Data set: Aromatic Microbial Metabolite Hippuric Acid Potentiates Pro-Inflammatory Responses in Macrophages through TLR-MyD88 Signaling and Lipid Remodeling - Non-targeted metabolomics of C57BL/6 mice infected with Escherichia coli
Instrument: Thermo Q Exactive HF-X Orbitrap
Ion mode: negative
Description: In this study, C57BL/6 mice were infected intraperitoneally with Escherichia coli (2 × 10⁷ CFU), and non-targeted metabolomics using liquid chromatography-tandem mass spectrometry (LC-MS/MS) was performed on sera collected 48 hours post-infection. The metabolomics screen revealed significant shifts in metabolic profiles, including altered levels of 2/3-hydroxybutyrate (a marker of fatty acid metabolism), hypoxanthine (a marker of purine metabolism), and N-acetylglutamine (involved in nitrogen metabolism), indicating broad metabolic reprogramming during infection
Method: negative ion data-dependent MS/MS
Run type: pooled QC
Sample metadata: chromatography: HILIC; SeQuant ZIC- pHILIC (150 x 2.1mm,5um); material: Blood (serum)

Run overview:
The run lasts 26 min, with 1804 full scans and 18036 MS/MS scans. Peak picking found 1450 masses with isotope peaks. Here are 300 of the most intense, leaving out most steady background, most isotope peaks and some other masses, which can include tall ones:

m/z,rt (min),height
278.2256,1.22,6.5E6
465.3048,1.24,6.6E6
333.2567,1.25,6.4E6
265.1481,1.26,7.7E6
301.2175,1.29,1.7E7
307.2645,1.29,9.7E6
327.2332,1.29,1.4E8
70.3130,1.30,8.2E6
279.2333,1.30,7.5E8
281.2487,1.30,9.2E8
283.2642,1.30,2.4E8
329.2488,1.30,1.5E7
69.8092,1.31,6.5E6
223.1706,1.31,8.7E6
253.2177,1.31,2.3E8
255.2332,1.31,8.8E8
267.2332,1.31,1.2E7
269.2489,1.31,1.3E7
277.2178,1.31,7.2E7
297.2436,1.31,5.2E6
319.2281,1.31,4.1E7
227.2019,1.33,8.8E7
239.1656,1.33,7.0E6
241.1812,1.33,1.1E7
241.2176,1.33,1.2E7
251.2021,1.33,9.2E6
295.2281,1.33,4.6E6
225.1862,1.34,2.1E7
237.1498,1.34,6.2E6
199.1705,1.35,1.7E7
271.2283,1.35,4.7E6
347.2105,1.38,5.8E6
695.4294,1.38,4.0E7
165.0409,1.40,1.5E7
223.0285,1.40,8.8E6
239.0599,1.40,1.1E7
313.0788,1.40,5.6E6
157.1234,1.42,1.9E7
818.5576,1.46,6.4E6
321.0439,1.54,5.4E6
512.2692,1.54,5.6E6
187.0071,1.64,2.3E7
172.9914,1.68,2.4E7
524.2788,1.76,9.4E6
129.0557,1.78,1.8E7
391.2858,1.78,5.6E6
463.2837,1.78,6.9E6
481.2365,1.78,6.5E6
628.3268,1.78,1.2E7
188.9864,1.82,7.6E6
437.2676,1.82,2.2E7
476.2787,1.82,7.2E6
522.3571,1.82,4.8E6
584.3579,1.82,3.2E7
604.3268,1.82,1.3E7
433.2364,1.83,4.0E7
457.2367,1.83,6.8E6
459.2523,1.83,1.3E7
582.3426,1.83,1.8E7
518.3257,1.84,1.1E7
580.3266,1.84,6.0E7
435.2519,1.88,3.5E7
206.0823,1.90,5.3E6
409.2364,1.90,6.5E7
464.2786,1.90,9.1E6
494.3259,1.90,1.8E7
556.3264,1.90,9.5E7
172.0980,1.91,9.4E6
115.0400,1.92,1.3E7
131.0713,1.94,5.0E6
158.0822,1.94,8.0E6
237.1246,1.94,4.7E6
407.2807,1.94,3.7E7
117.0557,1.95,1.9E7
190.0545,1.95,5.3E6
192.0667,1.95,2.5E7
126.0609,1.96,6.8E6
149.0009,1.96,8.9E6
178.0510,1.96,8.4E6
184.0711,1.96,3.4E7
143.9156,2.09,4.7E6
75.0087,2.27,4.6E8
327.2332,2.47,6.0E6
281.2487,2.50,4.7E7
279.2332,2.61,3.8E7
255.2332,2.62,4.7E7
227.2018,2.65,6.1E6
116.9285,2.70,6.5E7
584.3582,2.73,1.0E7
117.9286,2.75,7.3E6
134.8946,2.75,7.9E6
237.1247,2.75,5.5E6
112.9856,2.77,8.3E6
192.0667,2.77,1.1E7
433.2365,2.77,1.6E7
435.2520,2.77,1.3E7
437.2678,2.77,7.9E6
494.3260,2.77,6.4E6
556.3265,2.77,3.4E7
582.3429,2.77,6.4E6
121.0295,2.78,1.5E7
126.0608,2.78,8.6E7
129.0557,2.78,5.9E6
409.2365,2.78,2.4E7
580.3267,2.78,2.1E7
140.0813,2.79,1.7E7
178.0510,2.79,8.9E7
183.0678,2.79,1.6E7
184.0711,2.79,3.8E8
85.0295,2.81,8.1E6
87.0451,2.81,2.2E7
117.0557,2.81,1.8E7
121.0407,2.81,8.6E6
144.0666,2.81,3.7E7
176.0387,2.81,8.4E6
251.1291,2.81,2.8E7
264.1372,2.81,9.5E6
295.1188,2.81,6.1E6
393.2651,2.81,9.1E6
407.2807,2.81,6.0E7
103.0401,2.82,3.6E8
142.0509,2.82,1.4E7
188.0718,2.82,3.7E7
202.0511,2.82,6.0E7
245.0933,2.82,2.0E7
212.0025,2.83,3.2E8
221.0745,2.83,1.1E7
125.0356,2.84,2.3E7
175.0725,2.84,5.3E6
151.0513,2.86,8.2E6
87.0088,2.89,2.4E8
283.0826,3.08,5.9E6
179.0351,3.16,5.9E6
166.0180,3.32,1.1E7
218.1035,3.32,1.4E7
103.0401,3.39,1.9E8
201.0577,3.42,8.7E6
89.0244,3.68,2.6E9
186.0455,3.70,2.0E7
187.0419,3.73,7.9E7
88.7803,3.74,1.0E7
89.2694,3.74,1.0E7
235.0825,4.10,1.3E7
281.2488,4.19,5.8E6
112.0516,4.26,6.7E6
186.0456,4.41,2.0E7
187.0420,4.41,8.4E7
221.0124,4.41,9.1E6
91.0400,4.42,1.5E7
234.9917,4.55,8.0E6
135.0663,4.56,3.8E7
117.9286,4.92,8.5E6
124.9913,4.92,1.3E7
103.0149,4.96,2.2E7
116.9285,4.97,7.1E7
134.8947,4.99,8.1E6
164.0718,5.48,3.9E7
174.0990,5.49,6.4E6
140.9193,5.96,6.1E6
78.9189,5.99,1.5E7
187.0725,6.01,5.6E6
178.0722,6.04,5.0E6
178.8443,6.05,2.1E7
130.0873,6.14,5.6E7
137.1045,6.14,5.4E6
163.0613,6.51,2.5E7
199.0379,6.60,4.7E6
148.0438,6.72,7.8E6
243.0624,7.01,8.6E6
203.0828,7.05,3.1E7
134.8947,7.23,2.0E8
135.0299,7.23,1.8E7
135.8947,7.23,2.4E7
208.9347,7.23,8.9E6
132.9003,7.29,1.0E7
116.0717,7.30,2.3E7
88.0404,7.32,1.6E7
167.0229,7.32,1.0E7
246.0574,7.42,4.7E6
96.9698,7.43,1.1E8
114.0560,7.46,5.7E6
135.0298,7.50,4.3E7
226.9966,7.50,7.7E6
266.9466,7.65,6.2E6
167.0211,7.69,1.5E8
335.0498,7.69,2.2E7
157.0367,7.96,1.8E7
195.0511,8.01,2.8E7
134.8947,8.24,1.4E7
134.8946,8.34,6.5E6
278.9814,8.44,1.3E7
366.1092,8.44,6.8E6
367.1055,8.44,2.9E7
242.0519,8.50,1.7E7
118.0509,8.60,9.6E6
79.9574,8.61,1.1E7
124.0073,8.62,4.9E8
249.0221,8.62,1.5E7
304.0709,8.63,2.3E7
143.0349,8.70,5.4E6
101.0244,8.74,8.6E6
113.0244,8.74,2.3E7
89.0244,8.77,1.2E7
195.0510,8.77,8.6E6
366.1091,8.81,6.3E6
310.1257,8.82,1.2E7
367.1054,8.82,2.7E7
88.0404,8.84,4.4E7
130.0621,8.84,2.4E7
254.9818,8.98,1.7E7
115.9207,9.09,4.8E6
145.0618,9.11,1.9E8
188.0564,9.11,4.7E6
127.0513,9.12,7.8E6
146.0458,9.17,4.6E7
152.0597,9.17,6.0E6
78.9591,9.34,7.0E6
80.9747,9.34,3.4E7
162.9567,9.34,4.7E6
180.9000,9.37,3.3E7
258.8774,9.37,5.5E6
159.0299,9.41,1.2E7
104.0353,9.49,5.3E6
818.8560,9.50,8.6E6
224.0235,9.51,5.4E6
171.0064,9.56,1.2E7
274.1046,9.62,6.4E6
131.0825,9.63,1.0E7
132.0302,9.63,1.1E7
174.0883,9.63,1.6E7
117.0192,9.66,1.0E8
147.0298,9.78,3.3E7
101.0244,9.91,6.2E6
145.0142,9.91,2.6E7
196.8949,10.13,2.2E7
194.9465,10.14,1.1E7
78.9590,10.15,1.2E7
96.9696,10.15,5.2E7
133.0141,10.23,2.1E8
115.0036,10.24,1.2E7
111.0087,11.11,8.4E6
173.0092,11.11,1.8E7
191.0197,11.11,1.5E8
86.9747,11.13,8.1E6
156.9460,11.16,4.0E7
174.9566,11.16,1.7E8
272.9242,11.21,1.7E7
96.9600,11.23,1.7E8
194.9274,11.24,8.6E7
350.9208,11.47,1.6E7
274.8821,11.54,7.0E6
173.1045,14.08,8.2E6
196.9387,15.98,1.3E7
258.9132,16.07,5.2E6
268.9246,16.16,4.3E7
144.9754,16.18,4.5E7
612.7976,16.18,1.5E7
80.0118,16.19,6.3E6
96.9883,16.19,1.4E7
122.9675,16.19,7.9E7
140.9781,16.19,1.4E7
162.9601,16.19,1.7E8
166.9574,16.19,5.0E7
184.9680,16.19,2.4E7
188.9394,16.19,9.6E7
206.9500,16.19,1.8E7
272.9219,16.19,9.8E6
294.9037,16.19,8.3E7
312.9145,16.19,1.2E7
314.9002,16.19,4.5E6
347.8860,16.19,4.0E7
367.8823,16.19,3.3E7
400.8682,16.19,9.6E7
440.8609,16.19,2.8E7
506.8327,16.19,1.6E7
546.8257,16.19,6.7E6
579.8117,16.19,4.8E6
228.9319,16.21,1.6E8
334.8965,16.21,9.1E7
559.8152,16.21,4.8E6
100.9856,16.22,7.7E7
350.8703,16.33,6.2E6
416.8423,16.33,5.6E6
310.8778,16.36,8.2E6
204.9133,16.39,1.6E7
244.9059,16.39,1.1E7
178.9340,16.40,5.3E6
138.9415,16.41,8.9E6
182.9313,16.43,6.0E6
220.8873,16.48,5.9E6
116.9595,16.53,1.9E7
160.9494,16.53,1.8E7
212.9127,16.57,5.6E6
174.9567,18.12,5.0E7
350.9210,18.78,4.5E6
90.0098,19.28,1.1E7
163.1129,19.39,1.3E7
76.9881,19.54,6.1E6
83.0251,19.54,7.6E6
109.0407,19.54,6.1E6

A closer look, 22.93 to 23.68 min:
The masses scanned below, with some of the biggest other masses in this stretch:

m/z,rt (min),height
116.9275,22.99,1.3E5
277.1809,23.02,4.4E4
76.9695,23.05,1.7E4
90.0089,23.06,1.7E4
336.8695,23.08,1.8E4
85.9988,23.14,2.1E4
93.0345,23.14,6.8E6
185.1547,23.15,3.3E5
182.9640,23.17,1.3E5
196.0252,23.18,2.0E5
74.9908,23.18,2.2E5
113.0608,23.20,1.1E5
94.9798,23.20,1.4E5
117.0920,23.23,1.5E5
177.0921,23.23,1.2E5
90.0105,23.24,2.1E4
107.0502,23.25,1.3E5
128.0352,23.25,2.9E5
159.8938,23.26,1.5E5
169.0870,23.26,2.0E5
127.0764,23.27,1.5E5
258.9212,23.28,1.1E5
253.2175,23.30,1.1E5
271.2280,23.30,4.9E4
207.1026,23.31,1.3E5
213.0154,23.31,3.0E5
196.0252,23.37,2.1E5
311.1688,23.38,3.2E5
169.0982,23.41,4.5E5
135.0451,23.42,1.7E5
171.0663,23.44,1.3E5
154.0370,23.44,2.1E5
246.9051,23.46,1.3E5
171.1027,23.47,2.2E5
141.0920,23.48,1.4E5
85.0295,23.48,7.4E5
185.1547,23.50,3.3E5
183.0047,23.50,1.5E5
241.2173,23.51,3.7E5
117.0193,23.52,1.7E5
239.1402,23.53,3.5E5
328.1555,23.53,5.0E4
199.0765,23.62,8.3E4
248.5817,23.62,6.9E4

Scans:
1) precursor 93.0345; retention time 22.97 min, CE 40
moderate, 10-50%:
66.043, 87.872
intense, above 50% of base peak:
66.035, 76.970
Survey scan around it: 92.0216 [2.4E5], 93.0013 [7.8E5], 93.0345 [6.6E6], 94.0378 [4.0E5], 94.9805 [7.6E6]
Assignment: Tentative composition C6H5O-. Much of the strong signal is not assigned to this ion.

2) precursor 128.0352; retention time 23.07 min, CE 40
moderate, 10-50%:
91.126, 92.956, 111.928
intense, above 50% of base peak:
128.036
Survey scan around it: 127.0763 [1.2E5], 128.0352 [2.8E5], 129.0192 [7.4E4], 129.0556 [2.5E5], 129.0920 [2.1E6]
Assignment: Tentative composition C5H6NO3-. Much of the strong signal is not assigned to this ion.

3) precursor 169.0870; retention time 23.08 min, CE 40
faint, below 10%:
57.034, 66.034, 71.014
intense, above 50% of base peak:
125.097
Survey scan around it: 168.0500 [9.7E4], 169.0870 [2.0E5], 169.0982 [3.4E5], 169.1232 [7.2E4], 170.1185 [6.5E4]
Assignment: Likely formula C9H14O3 ([M-H]-, ion C9H13O3-).
Structure candidates for C9H14O3 [M-H]-, most likely first: CC(=O)C1CC(C(=O)O)C1(C)C: 10%; 2,2-dimethyl-4-oxocyclohexane-1-carboxylic acid, CC1(C)CC(=O)CCC1C(=O)O: 8%; 3,3-dimethyl-4-oxocyclohexane-1-carboxylic acid, CC1(C)CC(C(=O)O)CCC1=O: 5%; 2,2-dimethyl-5-oxocyclohexane-1-carboxylic acid, CC1(C)CCC(=O)CC1C(=O)O: 4%; 1-methyl-2-oxabicyclo[2.2.2]octane-3-carboxylic acid, CC12CCC(CC1)C(C(=O)O)O2: 3%; something else: 70%
Peaks: 57.034: C3H5O-; 71.014: C3H3O2- (C6H10O lost); 125.097: C8H13O- (CO2 lost)

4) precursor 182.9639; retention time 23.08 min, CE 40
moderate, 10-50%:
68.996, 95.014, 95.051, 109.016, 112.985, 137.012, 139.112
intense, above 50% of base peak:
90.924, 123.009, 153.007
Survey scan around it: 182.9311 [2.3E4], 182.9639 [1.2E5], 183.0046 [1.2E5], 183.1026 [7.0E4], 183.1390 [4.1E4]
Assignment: Unassigned. The spectrum may be mixed.

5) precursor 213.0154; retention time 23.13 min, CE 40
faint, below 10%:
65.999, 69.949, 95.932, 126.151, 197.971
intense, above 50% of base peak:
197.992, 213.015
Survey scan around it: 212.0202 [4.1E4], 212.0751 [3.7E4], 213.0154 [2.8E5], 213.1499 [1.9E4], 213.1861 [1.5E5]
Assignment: Likely formula C7H6N2O6 ([M-H]-, ion C7H5N2O6-).

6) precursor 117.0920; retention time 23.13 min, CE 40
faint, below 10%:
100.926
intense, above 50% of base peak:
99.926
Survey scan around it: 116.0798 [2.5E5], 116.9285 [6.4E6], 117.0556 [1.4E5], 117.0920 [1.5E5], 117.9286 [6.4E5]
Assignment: Tentative composition C6H13O2-. The spectrum may be mixed.

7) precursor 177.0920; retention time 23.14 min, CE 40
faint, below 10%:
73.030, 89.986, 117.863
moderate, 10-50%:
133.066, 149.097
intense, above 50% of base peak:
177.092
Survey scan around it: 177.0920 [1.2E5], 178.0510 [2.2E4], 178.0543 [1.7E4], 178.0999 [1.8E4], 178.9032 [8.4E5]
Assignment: Likely formula C11H14O2 ([M-H]-, ion C11H13O2-).
Peaks: 73.030: C3H5O2-; 133.066: C9H9O- (C2H4O lost); 149.097: C10H13O- (CO lost); 177.092: C11H13O2- precursor

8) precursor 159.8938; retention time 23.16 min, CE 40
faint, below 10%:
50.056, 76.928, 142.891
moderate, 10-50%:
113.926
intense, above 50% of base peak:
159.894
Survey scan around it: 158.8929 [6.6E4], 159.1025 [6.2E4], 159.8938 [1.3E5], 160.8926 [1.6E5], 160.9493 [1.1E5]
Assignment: Likely inorganic or metal-containing ion.

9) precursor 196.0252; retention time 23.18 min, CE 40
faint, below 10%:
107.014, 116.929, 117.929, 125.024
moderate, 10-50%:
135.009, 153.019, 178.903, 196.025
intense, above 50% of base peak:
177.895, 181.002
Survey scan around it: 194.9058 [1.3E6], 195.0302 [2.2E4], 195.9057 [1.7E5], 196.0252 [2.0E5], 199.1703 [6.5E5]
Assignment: Likely formula C8H7NO5 ([M-H]-, ion C8H6NO5-). Class: Benzene and substituted derivatives.
Structure candidates for C8H7NO5 [M-H]-, most likely first: 5-Nitrovanillin, COc1cc(C=O)cc([N+](=O)[O-])c1O: 60%; (4-hydroxy-3-methoxyphenyl)-nitromethanone, COc1cc(C(=O)[N+](=O)[O-])ccc1O: 3%; something else: 37%
Peaks: 125.024: C6H5O3- (C2HNO2 lost); 153.019: C7H5O4- (HNCO lost); 196.025: C8H6NO5- precursor

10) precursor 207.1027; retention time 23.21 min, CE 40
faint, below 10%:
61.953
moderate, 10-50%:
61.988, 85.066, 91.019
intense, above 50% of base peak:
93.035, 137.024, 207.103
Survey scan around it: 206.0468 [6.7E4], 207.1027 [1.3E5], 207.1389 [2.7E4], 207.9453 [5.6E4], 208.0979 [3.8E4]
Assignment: Composition C12H15O3-; not identified further. Class: Benzene and substituted derivatives.
Peaks: 85.066: C5H9O-; 93.035: C6H5O-; 137.024: C7H5O3- (C5H10 lost); 207.103: C12H15O3- precursor

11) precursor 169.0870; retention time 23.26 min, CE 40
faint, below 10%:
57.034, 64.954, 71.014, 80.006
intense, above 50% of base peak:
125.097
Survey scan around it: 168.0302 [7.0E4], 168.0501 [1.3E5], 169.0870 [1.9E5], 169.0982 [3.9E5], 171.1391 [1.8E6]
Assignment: Likely formula C9H14O3 ([M-H]-, ion C9H13O3-).
Structure candidates for C9H14O3 [M-H]-, most likely first: CC(=O)C1CC(C(=O)O)C1(C)C: 9%; 2,2-dimethyl-4-oxocyclohexane-1-carboxylic acid, CC1(C)CC(=O)CCC1C(=O)O: 8%; 3,3-dimethyl-4-oxocyclohexane-1-carboxylic acid, CC1(C)CC(C(=O)O)CCC1=O: 5%; 2,2-dimethyl-5-oxocyclohexane-1-carboxylic acid, CC1(C)CCC(=O)CC1C(=O)O: 4%; 1-methyl-2-oxabicyclo[2.2.2]octane-3-carboxylic acid, CC12CCC(CC1)C(C(=O)O)O2: 3%; something else: 71%
Peaks: 57.034: C3H5O-; 71.014: C3H3O2- (C6H10O lost); 125.097: C8H13O- (CO2 lost)

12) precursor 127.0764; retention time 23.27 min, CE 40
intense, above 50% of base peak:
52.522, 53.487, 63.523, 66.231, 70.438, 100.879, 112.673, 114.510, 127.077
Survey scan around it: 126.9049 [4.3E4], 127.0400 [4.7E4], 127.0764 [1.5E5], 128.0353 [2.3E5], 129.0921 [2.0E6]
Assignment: Tentative composition C7H11O2-. May be an in-source fragment.

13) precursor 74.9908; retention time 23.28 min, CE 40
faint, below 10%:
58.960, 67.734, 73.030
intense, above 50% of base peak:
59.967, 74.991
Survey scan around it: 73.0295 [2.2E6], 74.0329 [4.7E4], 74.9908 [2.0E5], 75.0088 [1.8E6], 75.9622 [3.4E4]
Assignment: [M-H]- of C2H4OS; best candidate, uncertain: Thioacetic acid, CC(=O)S. This scan alone may not settle the call. The spectrum may be mixed.
Structure candidates for C2H4OS [M-H]-, most likely first: Thioacetic acid, CC(=O)S: 69%; something else: 31%

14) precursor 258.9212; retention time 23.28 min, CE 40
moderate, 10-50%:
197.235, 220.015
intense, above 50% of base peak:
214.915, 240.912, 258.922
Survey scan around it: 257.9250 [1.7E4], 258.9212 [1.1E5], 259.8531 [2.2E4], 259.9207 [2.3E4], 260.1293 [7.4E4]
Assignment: Likely inorganic or metal-containing ion.

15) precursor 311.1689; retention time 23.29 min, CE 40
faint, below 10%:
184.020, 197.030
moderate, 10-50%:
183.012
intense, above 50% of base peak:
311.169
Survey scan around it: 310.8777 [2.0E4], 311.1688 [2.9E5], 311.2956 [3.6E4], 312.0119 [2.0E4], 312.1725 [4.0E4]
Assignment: Likely formula C17H28O3S ([M-H]-, ion C17H27O3S-). Class: Benzene and substituted derivatives.
Structure candidates for C17H28O3S [M-H]-, most likely first: 4-undecan-3-ylbenzenesulfonic acid, CCCCCCCCC(CC)c1ccc(S(=O)(=O)O)cc1: 13%; 4-undecan-6-ylbenzenesulfonic acid, CCCCCC(CCCCC)c1ccc(S(=O)(=O)O)cc1: 11%; C11-LAS, CCCCCCC(CCCC)c1ccc(S(=O)(=O)O)cc1: 7%; 4-undecan-2-ylbenzenesulfonic acid, CCCCCCCCCC(C)c1ccc(S(=O)(=O)O)cc1: 7%; something else: 62%
Peaks: 183.012: C8H7O3S-; 184.020: C8H8O3S-•; 311.169: C17H27O3S- precursor

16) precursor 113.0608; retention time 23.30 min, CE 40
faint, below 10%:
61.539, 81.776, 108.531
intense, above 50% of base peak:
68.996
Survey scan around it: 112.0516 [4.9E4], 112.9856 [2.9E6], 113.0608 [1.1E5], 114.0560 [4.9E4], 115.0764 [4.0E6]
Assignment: Tentative composition C6H9O2-. May be an in-source fragment. Much of the strong signal is not assigned to this ion. The spectrum may be mixed.

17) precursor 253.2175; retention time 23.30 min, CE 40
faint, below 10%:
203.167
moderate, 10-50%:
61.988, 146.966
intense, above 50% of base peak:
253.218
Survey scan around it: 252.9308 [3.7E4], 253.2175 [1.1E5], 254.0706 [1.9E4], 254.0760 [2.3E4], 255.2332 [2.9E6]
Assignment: Tentative composition C16H29O2-.

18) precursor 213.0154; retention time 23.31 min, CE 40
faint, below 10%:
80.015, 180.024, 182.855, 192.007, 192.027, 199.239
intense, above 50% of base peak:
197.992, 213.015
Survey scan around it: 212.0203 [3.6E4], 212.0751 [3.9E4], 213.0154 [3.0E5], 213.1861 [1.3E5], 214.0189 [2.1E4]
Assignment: Likely formula C7H6N2O6 ([M-H]-, ion C7H5N2O6-). Class: Phenols.

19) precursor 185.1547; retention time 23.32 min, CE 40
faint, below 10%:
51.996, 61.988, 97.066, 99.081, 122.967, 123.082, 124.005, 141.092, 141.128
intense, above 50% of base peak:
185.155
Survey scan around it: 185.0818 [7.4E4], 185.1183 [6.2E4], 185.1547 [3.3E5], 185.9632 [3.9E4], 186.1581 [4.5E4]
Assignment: Composition C11H21O2-; not identified further.
Peaks: 97.066: C6H9O- (C5H12O lost); 99.081: C6H11O- (C5H10O lost); 123.082: C8H11O-; 141.092: C8H13O2- (C3H8 lost); 141.128: C9H17O- (C2H4O lost); 185.155: C11H21O2- precursor

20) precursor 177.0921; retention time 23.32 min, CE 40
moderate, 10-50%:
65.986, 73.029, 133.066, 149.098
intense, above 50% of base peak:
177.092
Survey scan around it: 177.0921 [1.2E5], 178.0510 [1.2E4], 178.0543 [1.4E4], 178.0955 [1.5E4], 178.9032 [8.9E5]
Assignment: Likely formula C11H14O2 ([M-H]-, ion C11H13O2-).
Structure candidates for C11H14O2 [M-H]-, most likely first: 4-tert-Butylbenzoic acid, CC(C)(C)c1ccc(C(=O)O)cc1: 12%; 3-tert-Butyl-2-hydroxybenzaldehyde, CC(C)(C)c1cccc(C=O)c1O: 3%; something else: 85%
Peaks: 73.029: C3H5O2-; 133.066: C9H9O- (C2H4O lost); 149.098: C10H13O- (CO lost); 177.092: C11H13O2- precursor

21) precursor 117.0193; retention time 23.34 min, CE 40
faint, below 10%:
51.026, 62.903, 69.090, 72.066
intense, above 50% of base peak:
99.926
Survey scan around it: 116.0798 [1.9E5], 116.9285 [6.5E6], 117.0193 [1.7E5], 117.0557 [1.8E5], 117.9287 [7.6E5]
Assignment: Tentative composition C4H5O4-. The spectrum may be mixed.

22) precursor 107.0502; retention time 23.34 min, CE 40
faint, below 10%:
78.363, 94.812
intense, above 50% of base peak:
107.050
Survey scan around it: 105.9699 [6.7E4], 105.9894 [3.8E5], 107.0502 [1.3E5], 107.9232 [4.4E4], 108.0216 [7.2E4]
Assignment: Composition C7H7O-; not identified further. May be an in-source fragment.

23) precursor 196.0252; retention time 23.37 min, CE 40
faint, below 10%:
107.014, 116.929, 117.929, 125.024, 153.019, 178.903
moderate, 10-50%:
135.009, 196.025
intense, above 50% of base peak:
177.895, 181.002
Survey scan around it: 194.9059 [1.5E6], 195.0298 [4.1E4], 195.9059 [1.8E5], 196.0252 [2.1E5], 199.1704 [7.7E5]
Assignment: Likely formula C8H7NO5 ([M-H]-, ion C8H6NO5-).
Structure candidates for C8H7NO5 [M-H]-, most likely first: 5-Nitrovanillin, COc1cc(C=O)cc([N+](=O)[O-])c1O: 60%; (4-hydroxy-3-methoxyphenyl)-nitromethanone, COc1cc(C(=O)[N+](=O)[O-])ccc1O: 3%; something else: 37%
Peaks: 125.024: C6H5O3- (C2HNO2 lost); 153.019: C7H5O4- (HNCO lost); 196.025: C8H6NO5- precursor

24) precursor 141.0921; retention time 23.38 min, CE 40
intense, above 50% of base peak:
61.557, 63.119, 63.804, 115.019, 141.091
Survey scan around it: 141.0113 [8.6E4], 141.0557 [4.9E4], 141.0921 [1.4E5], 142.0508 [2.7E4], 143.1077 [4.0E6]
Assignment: Composition C8H13O2-; not identified further. May be an in-source fragment. The spectrum may be mixed.

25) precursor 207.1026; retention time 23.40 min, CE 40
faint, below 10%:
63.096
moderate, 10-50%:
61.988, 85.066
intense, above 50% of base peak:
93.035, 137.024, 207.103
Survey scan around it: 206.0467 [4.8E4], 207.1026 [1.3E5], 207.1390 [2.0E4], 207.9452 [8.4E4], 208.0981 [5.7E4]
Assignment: Composition C12H15O3-; not identified further. Class: Benzene and substituted derivatives.
Peaks: 85.066: C5H9O-; 93.035: C6H5O-; 137.024: C7H5O3- (C5H10 lost); 207.103: C12H15O3- precursor

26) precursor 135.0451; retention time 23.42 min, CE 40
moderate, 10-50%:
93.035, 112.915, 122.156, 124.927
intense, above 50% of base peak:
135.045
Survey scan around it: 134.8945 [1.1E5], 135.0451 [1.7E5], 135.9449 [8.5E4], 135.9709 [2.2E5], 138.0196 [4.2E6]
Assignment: Tentative composition C8H7O2-. The spectrum may be mixed.

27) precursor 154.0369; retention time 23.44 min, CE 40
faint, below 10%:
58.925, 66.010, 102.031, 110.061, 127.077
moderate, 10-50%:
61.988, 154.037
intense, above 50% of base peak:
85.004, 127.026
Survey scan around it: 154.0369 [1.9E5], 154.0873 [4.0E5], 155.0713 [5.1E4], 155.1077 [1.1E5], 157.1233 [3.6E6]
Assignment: Precursor loses HCN to 127.026. The spectrum may be mixed.

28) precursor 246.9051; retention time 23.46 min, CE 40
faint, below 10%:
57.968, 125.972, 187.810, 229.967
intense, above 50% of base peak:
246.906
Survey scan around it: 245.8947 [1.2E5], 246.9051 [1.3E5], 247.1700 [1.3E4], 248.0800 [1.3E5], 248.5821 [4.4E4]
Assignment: Likely inorganic or metal-containing ion.

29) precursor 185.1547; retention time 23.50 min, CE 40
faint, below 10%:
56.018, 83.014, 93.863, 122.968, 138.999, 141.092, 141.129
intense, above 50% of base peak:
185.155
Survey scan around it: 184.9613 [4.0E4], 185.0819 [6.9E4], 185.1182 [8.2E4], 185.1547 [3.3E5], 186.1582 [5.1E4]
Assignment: Likely formula C11H22O2 ([M-H]-, ion C11H21O2-).

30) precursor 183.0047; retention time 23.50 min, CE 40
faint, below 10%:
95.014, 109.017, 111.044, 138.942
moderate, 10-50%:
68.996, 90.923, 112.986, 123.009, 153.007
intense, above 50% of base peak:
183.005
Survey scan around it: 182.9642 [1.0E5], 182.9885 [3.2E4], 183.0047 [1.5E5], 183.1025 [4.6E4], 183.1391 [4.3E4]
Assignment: Likely formula C6H4N2O5 ([M-H]-, ion C6H3N2O5-). The spectrum may be mixed.

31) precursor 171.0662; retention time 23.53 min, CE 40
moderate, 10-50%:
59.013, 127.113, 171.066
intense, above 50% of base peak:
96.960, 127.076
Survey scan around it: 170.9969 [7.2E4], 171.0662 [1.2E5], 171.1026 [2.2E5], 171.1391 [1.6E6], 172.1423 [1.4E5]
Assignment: Composition C8H11O4-; not identified further. The spectrum may be mixed.

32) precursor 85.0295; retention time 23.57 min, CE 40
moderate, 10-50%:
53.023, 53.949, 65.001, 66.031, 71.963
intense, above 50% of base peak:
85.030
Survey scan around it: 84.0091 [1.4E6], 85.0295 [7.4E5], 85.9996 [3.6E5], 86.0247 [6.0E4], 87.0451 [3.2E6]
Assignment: Tentative composition C4H5O2-.

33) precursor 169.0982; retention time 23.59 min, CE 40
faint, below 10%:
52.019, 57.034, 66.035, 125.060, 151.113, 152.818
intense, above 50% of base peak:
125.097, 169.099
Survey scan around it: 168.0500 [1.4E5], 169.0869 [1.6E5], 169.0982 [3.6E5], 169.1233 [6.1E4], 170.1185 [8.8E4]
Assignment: Composition C8H13N2O2-; not identified further.

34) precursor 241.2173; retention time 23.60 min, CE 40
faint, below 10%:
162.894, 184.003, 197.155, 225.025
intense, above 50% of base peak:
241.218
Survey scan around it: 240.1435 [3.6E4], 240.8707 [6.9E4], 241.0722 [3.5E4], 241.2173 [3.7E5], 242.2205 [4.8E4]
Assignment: Likely formula C15H30O2 ([M-H]-, ion C15H29O2-).

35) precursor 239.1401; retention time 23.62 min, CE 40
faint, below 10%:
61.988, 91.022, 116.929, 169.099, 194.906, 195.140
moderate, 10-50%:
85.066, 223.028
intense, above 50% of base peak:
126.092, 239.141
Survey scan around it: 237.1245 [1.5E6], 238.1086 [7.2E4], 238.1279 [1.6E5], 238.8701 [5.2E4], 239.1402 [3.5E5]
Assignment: Tentative composition C12H19N2O3-.
Peaks: 85.066: C5H9O-; 126.092: C7H12NO-; 239.141: C12H19N2O3- precursor

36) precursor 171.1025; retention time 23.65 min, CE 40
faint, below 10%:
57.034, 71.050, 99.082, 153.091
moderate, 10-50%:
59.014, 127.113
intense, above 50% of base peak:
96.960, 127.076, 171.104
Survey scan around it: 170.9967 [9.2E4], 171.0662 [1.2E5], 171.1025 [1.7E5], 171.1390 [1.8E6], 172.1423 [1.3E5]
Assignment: Tentative composition C9H15O3-. The spectrum may be mixed.
Peaks: 57.034: C3H5O-; 59.014: C2H3O2-; 71.050: C4H7O-; 99.082: C6H11O- (C3H4O2 lost); 127.076: C7H11O2- (C2H4O lost); 127.113: C8H15O- (CO2 lost); 153.091: C9H13O2- (H2O lost); 171.104: C9H15O3- precursor

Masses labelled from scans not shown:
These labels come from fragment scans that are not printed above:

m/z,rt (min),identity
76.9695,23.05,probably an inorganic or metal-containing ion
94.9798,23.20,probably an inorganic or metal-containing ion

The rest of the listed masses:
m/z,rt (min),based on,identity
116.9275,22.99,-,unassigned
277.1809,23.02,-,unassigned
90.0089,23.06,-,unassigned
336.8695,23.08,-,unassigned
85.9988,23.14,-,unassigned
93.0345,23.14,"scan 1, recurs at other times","tentatively C6H5O- (the spectrum may be mixed) (perhaps background, or a peak's tail)"
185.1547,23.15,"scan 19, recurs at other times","C11H21O2- (perhaps background, or a peak's tail)"
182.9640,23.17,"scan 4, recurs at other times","unassigned (perhaps background, or a peak's tail)"
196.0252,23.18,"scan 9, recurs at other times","probably C8H7NO5 [M-H]- (perhaps background, or a peak's tail)"
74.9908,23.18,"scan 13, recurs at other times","tentatively Thioacetic acid, C2H4OS [M-H]- (the spectrum may be mixed) (perhaps background, or a peak's tail)"
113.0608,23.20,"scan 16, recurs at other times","tentatively C6H9O2- (the spectrum may be mixed) (perhaps background, or a peak's tail)"
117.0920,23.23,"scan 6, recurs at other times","tentatively C6H13O2- (the spectrum may be mixed) (perhaps background, or a peak's tail)"
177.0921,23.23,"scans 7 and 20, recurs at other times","probably C11H14O2 [M-H]- (perhaps background, or a peak's tail)"
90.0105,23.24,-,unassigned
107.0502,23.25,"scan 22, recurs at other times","probably C7H7O- (perhaps background, or a peak's tail)"
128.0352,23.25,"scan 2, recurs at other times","tentatively C5H6NO3- (the spectrum may be mixed) (perhaps background, or a peak's tail)"
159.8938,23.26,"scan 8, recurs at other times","probably an inorganic or metal-containing ion (perhaps background, or a peak's tail)"
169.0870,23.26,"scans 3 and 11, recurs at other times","probably C9H14O3 [M-H]- (perhaps background, or a peak's tail)"
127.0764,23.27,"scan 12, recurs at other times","tentatively C7H11O2- (perhaps background, or a peak's tail)"
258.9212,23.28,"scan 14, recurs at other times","probably an inorganic or metal-containing ion (perhaps background, or a peak's tail)"
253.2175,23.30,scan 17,tentatively C16H29O2-
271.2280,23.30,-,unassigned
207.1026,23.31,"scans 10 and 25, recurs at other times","C12H15O3- (perhaps background, or a peak's tail)"
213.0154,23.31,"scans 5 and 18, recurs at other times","probably C7H6N2O6 [M-H]- (perhaps background, or a peak's tail)"
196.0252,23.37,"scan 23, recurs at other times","probably C8H7NO5 [M-H]- (perhaps background, or a peak's tail)"
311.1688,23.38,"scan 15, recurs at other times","probably C17H28O3S [M-H]- (perhaps background, or a peak's tail)"
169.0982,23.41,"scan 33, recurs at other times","probably C8H13N2O2- (perhaps background, or a peak's tail)"
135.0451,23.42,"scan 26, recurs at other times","tentatively C8H7O2- (the spectrum may be mixed) (perhaps background, or a peak's tail)"
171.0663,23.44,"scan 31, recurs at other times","probably C8H11O4- (the spectrum may be mixed) (perhaps background, or a peak's tail)"
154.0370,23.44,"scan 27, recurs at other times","unassigned (perhaps background, or a peak's tail)"
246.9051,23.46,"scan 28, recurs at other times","probably an inorganic or metal-containing ion (perhaps background, or a peak's tail)"
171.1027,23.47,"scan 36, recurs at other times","tentatively C9H15O3- (the spectrum may be mixed) (perhaps background, or a peak's tail)"
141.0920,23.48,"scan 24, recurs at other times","probably C8H13O2- (the spectrum may be mixed) (perhaps background, or a peak's tail)"
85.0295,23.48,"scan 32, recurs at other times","tentatively C4H5O2- (perhaps background, or a peak's tail)"
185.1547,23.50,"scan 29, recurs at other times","probably C11H22O2 [M-H]- (perhaps background, or a peak's tail)"
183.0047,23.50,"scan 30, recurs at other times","probably C6H4N2O5 [M-H]- (the spectrum may be mixed) (perhaps background, or a peak's tail)"
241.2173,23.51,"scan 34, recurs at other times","probably C15H30O2 [M-H]- (perhaps background, or a peak's tail)"
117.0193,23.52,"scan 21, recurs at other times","tentatively C4H5O4- (the spectrum may be mixed) (perhaps background, or a peak's tail)"
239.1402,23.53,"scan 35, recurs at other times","tentatively C12H19N2O3- (perhaps background, or a peak's tail)"
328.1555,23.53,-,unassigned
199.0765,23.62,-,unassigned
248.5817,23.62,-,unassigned